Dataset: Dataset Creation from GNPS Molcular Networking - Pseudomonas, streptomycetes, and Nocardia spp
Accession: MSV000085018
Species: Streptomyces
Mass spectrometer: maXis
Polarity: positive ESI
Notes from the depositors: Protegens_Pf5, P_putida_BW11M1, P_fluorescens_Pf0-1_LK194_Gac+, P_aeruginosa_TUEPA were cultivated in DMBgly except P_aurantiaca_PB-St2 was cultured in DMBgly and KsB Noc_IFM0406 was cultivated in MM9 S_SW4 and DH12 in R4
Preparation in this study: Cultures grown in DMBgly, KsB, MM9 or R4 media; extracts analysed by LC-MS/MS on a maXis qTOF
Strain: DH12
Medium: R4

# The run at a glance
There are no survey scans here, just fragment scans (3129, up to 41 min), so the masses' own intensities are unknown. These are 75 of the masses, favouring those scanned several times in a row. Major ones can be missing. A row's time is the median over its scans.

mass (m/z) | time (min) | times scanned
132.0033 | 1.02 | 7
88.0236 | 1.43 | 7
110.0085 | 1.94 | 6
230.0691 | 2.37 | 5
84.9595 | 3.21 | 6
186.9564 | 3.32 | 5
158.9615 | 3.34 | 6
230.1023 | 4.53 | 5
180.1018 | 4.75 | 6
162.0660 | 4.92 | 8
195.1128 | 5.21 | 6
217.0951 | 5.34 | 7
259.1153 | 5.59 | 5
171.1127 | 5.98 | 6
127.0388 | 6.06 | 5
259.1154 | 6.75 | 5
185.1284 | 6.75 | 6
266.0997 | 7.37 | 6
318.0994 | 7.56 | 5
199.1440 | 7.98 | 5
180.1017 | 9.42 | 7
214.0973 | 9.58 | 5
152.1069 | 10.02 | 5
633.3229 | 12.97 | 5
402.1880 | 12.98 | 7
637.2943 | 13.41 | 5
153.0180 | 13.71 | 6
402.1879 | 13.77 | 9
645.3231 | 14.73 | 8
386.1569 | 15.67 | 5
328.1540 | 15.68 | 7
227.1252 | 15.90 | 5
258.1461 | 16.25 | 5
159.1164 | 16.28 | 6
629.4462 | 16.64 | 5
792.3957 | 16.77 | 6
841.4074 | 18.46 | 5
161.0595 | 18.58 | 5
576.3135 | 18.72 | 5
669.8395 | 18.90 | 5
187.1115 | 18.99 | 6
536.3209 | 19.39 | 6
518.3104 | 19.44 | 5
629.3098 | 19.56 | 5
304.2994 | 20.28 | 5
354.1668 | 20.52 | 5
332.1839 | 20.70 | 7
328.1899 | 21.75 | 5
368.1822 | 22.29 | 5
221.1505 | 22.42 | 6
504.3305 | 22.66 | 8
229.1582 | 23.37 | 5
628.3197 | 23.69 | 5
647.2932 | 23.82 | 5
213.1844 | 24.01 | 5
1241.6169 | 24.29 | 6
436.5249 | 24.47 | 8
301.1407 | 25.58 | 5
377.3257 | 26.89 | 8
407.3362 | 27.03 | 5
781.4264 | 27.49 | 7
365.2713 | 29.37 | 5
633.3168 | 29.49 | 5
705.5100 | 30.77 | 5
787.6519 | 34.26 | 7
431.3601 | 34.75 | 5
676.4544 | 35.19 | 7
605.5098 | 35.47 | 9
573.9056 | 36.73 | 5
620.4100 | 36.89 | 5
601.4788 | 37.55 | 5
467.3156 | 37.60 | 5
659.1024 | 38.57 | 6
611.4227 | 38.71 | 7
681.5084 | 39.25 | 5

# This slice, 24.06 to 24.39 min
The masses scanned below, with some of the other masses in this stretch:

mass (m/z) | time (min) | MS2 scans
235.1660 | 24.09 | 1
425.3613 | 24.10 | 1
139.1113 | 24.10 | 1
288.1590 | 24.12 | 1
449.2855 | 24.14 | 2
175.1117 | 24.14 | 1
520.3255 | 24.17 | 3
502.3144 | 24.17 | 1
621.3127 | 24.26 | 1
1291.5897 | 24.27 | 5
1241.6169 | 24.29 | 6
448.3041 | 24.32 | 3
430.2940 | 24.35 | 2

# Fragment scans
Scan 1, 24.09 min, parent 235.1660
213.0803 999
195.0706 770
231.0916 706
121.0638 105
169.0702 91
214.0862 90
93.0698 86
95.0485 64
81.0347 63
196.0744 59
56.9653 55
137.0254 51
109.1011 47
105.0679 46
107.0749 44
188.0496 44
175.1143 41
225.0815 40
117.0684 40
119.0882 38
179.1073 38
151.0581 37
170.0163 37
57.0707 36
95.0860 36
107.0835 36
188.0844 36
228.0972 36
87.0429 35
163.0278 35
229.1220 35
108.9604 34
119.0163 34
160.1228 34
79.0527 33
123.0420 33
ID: Ion formula C13H24NaO2+; adduct and structure open. Another ion of the same compound would help confirm this. Some main peaks are unassigned, so the spectrum may be mixed.

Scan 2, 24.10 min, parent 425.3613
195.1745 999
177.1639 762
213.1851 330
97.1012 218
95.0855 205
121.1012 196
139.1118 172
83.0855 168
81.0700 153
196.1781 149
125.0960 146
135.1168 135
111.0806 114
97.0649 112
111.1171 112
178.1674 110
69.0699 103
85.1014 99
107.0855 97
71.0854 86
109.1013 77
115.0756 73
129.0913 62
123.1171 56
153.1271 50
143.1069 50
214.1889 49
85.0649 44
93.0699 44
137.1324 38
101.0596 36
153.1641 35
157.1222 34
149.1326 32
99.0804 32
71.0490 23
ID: Ion formula C26H49O4+; adduct and structure open. (p = 0.98).
Peaks:
  69.0699 C5H9+
  71.0854 C5H11+
  81.0700 C6H9+
  83.0855 C6H11+
  85.0649 C5H9O+
  85.1014 C6H13+
  93.0699 C7H9+
  95.0855 C7H11+
  97.0649 C6H9O+
  97.1012 C7H13+
  107.0855 C8H11+
  109.1013 C8H13+
  111.0806 C7H11O+
  111.1171 C8H15+
  115.0756 C6H11O2+
  121.1012 C9H13+
  123.1171 C9H15+
  125.0960 C8H13O+
  129.0913 C7H13O2+
  135.1168 C10H15+
  139.1118 C9H15O+
  143.1069 C8H15O2+
  153.1271 C10H17O+
  177.1639 C13H21+
  195.1745 C13H23O+
  213.1851 C13H25O2+

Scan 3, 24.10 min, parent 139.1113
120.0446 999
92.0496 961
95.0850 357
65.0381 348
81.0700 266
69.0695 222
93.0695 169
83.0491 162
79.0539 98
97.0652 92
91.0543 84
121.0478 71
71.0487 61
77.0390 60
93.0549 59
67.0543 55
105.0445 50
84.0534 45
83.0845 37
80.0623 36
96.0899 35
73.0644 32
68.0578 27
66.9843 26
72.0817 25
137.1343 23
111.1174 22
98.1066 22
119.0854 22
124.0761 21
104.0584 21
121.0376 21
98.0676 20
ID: Ion C9H15O+, likely [M+H]+ of C9H14O; structure open. Some main peaks are unassigned, so the spectrum may be mixed.

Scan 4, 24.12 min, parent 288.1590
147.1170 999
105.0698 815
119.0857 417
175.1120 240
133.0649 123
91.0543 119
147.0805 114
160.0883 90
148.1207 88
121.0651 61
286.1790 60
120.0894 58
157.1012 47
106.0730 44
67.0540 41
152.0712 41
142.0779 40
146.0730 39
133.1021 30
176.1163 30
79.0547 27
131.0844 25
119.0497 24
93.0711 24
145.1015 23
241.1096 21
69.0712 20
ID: Ion formula C17H22NO3+; adduct and structure open. (p = 1.00).
Peaks:
  67.0540 C5H7+
  91.0543 C7H7+ loss of C10H15NO3
  105.0698 C8H9+ loss of C9H13NO3
  119.0857 C9H11+ loss of C8H11NO3
  121.0651 C8H9O+ loss of C9H13NO2
  133.0649 C9H9O+ loss of C8H13NO2
  147.0805 C10H11O+ loss of C7H11NO2
  147.1170 C11H15+ loss of C6H7NO3
  152.0712 C8H10NO2+ loss of C9H12O
  157.1012 C12H13+ loss of C5H9NO3
  175.1120 C12H15O+ loss of C5H7NO2

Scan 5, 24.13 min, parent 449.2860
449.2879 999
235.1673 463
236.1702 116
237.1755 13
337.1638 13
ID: [M+Na]+ of C24H42O6; best candidate, uncertain: CC(C)(C)CC(C)(C)c1ccc(OCCOCCOCCOCCOCCO)cc1. Another ion of the same compound would help confirm this. (p = 0.54).
Peaks:
  235.1673 C13H24NaO2+
  449.2879 C24H42NaO6+ precursor

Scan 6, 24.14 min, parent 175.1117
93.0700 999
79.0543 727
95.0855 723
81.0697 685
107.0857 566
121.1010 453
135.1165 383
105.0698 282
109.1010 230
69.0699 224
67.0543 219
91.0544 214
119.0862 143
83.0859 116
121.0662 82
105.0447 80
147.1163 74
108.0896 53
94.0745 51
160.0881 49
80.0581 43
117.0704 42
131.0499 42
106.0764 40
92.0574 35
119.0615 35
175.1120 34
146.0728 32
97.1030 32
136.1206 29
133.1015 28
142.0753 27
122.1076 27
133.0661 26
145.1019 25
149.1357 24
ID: Ion formula C12H15O+; adduct and structure open. (p = 0.97).
Peaks:
  67.0543 C5H7+ loss of C7H8O
  69.0699 C5H9+ loss of C7H6O
  79.0543 C6H7+ loss of C6H8O
  81.0697 C6H9+ loss of C6H6O
  83.0859 C6H11+ loss of C6H4O
  91.0544 C7H7+ loss of C5H8O
  93.0700 C7H9+ loss of C5H6O
  95.0855 C7H11+ loss of C5H4O
  105.0698 C8H9+ loss of C4H6O
  107.0857 C8H11+ loss of C4H4O
  109.1010 C8H13+ loss of C4H2O
  117.0704 C9H9+ loss of C3H6O
  119.0862 C9H11+ loss of C3H4O
  121.1010 C9H13+ loss of C3H2O
  131.0499 C9H7O+ loss of C3H8
  147.1163 C11H15+ loss of CO
  175.1120 C12H15O+ precursor

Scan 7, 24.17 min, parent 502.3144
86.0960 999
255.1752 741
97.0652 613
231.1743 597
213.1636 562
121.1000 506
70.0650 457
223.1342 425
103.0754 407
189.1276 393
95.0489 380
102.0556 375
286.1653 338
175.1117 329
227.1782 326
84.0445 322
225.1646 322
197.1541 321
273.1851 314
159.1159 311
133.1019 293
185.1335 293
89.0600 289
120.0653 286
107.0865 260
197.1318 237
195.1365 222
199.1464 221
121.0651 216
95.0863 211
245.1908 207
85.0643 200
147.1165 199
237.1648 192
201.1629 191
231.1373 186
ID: Tentative composition C29H44NO6+. Another ion of the same compound would help confirm this. (p = 0.77).
Peaks:
  70.0650 C4H8N+
  84.0445 C4H6NO+
  85.0643 C5H9O+
  86.0960 C5H12N+
  95.0489 C6H7O+
  95.0863 C7H11+
  97.0652 C6H9O+
  102.0556 C4H8NO2+
  103.0754 C5H11O2+
  107.0865 C8H11+
  120.0653 C4H10NO3+
  121.0651 C8H9O+
  133.1019 C10H13+
  147.1165 C11H15+
  175.1117 C12H15O+
  185.1335 C14H17+
  189.1276 C13H17O+
  197.1541 C12H21O2+
  213.1636 C16H21+
  223.1342 C13H19O3+
  225.1646 C17H21+
  231.1743 C16H23O+
  237.1648 C18H21+
  245.1908 C17H25O+
  255.1752 C18H23O+
  273.1851 C18H25O2+
  286.1653 C14H24NO5+

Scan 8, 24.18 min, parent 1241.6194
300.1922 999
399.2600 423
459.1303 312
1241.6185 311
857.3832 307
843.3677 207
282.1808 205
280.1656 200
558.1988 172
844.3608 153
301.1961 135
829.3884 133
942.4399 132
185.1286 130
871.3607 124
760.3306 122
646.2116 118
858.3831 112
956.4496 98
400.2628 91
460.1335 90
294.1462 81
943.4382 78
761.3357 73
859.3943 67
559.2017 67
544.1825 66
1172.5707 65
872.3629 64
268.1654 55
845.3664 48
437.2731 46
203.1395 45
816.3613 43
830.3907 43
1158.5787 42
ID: Ion C61H85N12O16+, likely [M+H]+ of C61H84N12O16; structure open. (p = 0.93). Class: Peptidomimetics.
Peaks:
  185.1286 C9H17N2O2+
  203.1395 C9H19N2O3+
  268.1654 C13H22N3O3+
  280.1656 C14H22N3O3+
  300.1922 C14H26N3O4+
  1241.6185 C61H85N12O16+ precursor

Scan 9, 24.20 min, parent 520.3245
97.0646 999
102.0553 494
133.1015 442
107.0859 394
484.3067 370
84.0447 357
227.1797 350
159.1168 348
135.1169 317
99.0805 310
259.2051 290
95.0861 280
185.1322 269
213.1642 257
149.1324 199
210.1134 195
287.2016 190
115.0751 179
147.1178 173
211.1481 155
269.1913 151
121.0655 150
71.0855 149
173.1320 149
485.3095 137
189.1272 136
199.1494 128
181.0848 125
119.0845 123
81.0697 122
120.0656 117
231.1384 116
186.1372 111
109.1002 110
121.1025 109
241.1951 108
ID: Ion C29H46NO7+, likely [M+H]+ of C29H45NO7; structure open. (p = 0.80).
Peaks:
  71.0855 C5H11+
  81.0697 C6H9+
  84.0447 C4H6NO+
  95.0861 C7H11+
  97.0646 C6H9O+
  99.0805 C6H11O+
  102.0553 C4H8NO2+
  107.0859 C8H11+
  115.0751 C6H11O2+
  120.0656 C4H10NO3+
  121.0655 C8H9O+
  133.1015 C10H13+
  135.1169 C10H15+
  147.1178 C11H15+
  149.1324 C11H17+
  159.1168 C12H15+
  173.1320 C13H17+
  185.1322 C14H17+
  189.1272 C13H17O+
  199.1494 C15H19+
  210.1134 C11H16NO3+
  211.1481 C16H19+
  213.1642 C16H21+
  227.1797 C17H23+
  231.1384 C15H19O2+
  241.1951 C18H25+
  259.2051 C18H27O+
  269.1913 C19H25O+
  287.2016 C19H27O2+
  484.3067 C29H42NO5+ loss of 2 H2O
Ranked candidates for C29H45NO7 [M+H]+:
  COC(=O)CCC(C)C1CCC2C3C(=NO)CC4CC(OC(C)=O)CCC4(C)C3CC(OC(C)=O)C12C (8%)
  CC(O)C(NC(=O)CCC(C)C1CCC2C3C(C=O)CC4CC(=O)CCC4(C)C3CC(O)C12C)C(=O)O (in silico) (8%)
  not listed (84%)

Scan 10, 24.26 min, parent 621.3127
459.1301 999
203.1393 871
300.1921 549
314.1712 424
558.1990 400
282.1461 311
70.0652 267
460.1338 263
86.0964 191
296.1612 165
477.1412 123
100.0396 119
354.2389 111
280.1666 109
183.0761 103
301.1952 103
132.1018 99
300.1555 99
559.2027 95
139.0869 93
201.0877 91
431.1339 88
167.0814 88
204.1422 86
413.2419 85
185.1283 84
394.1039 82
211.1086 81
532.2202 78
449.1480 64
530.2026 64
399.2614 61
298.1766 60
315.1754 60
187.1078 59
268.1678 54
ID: By mass alone: 139.0869 C7H11N2O+, 100.0396 C4H6NO2+, 86.0964 C5H12N+, 70.0652 C4H8N+.

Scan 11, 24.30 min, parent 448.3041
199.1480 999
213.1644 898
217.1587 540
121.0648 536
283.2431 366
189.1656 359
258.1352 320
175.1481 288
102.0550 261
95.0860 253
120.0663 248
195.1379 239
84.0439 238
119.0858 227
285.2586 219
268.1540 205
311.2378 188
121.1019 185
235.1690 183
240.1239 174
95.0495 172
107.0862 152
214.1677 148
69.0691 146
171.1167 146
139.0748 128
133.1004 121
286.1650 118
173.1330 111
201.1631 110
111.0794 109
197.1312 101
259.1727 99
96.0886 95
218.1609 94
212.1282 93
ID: Tentative composition C26H42NO5+. (p = 0.63).
Peaks:
  69.0691 C5H9+
  84.0439 C4H6NO+
  95.0495 C6H7O+
  95.0860 C7H11+
  102.0550 C4H8NO2+
  107.0862 C8H11+
  119.0858 C9H11+
  120.0663 C4H10NO3+
  121.0648 C8H9O+
  121.1019 C9H13+
  139.0748 C8H11O2+
  171.1167 C13H15+
  173.1330 C13H17+
  175.1481 C13H19+
  195.1379 C12H19O2+
  199.1480 C15H19+
  212.1282 C11H18NO3+
  213.1644 C16H21+
  217.1587 C15H21O+
  235.1690 C15H23O2+
  240.1239 C12H18NO4+
  258.1352 C12H20NO5+ loss of C14H22
  268.1540 C14H22NO4+ loss of C12H20O
  283.2431 C21H31+ loss of C5H11NO5
  285.2586 C21H33+ loss of C5H9NO5
  286.1650 C14H24NO5+ loss of C12H18
  311.2378 C22H31O+ loss of C4H11NO4

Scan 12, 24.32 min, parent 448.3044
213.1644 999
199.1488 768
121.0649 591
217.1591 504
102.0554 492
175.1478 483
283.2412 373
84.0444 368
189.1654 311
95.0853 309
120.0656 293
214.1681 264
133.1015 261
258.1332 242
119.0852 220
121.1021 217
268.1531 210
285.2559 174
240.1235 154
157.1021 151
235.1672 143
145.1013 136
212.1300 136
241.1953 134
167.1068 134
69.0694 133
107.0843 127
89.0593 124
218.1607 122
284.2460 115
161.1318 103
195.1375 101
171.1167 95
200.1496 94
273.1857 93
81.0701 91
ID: Tentative composition C26H42NO5+. (p = 0.63).
Peaks:
  69.0694 C5H9+
  81.0701 C6H9+
  84.0444 C4H6NO+
  95.0853 C7H11+
  102.0554 C4H8NO2+
  119.0852 C9H11+
  120.0656 C4H10NO3+
  121.0649 C8H9O+
  121.1021 C9H13+
  133.1015 C10H13+
  145.1013 C11H13+
  157.1021 C12H13+
  161.1318 C12H17+
  167.1068 C10H15O2+
  171.1167 C13H15+
  175.1478 C13H19+
  195.1375 C12H19O2+
  199.1488 C15H19+
  213.1644 C16H21+
  217.1591 C15H21O+
  240.1235 C12H18NO4+
  241.1953 C18H25+
  258.1332 C12H20NO5+ loss of C14H22
  273.1857 C18H25O2+ loss of C8H17NO3

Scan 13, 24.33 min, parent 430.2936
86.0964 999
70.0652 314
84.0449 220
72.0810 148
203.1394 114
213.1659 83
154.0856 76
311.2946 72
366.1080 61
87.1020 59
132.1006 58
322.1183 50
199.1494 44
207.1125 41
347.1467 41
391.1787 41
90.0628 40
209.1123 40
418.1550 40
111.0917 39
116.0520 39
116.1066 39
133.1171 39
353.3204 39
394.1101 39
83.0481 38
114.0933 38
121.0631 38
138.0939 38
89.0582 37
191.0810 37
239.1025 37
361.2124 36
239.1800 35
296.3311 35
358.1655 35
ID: Tentative composition C26H40NO4+. A better scan would help confirm this. (p = 0.80).
Peaks:
  70.0652 C4H8N+
  72.0810 C4H10N+
  84.0449 C4H6NO+
  86.0964 C5H12N+
  154.0856 C8H12NO2+
  199.1494 C15H19+

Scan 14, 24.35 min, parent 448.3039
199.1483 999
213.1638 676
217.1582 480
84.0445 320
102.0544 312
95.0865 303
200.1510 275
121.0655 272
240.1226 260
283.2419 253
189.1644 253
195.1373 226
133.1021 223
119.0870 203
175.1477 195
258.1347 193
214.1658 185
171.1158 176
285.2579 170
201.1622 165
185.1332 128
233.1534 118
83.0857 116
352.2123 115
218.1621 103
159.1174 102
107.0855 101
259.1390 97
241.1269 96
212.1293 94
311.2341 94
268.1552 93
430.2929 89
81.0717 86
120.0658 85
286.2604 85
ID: Tentative composition C26H42NO5+. (p = 0.63).
Peaks:
  83.0857 C6H11+
  84.0445 C4H6NO+
  95.0865 C7H11+
  102.0544 C4H8NO2+
  107.0855 C8H11+
  120.0658 C4H10NO3+
  121.0655 C8H9O+
  133.1021 C10H13+
  159.1174 C12H15+
  175.1477 C13H19+
  185.1332 C14H17+
  189.1644 C14H21+
  199.1483 C15H19+
  212.1293 C11H18NO3+
  213.1638 C16H21+
  217.1582 C15H21O+
  233.1534 C15H21O2+
  240.1226 C12H18NO4+
  258.1347 C12H20NO5+ loss of C14H22
  268.1552 C14H22NO4+ loss of C12H20O
  283.2419 C21H31+ loss of C5H11NO5
  285.2579 C21H33+ loss of C5H9NO5
  352.2123 C19H30NO5+ loss of C7H12

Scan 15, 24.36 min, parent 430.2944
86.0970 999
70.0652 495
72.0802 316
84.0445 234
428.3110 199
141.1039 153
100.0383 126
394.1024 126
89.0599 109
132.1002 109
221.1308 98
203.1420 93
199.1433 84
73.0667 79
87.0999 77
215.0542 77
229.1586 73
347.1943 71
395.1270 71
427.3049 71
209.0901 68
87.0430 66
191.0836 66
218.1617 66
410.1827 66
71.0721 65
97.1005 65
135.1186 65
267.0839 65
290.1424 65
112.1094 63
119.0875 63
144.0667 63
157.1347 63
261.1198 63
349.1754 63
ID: Tentative composition C26H40NO4+. (p = 0.82).
Peaks:
  70.0652 C4H8N+
  72.0802 C4H10N+
  84.0445 C4H6NO+
  86.0970 C5H12N+
  97.1005 C7H13+
  144.0667 C6H10NO3+
  229.1586 C16H21O+

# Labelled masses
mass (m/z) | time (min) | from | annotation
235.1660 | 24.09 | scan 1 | probably C13H24NaO2+ (the spectrum may be mixed)
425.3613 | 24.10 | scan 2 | C26H49O4+
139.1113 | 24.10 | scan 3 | probably C9H14O [M+H]+ (the spectrum may be mixed)
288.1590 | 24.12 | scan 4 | C17H22NO3+
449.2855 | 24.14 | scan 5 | tentatively CC(C)(C)CC(C)(C)c1ccc(OCCOCCOCCOCCOCCO)cc1, C24H42O6 [M+Na]+, usually a lab contaminant
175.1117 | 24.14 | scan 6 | C12H15O+
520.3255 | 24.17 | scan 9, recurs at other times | probably C29H45NO7 [M+H]+ (perhaps background, or a peak's tail)
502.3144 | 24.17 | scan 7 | tentatively C29H44NO6+
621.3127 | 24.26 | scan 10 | no label
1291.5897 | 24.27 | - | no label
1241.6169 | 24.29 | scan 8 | probably C61H84N12O16 [M+H]+
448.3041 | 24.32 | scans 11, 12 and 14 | tentatively C26H42NO5+
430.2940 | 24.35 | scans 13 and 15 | tentatively C26H40NO4+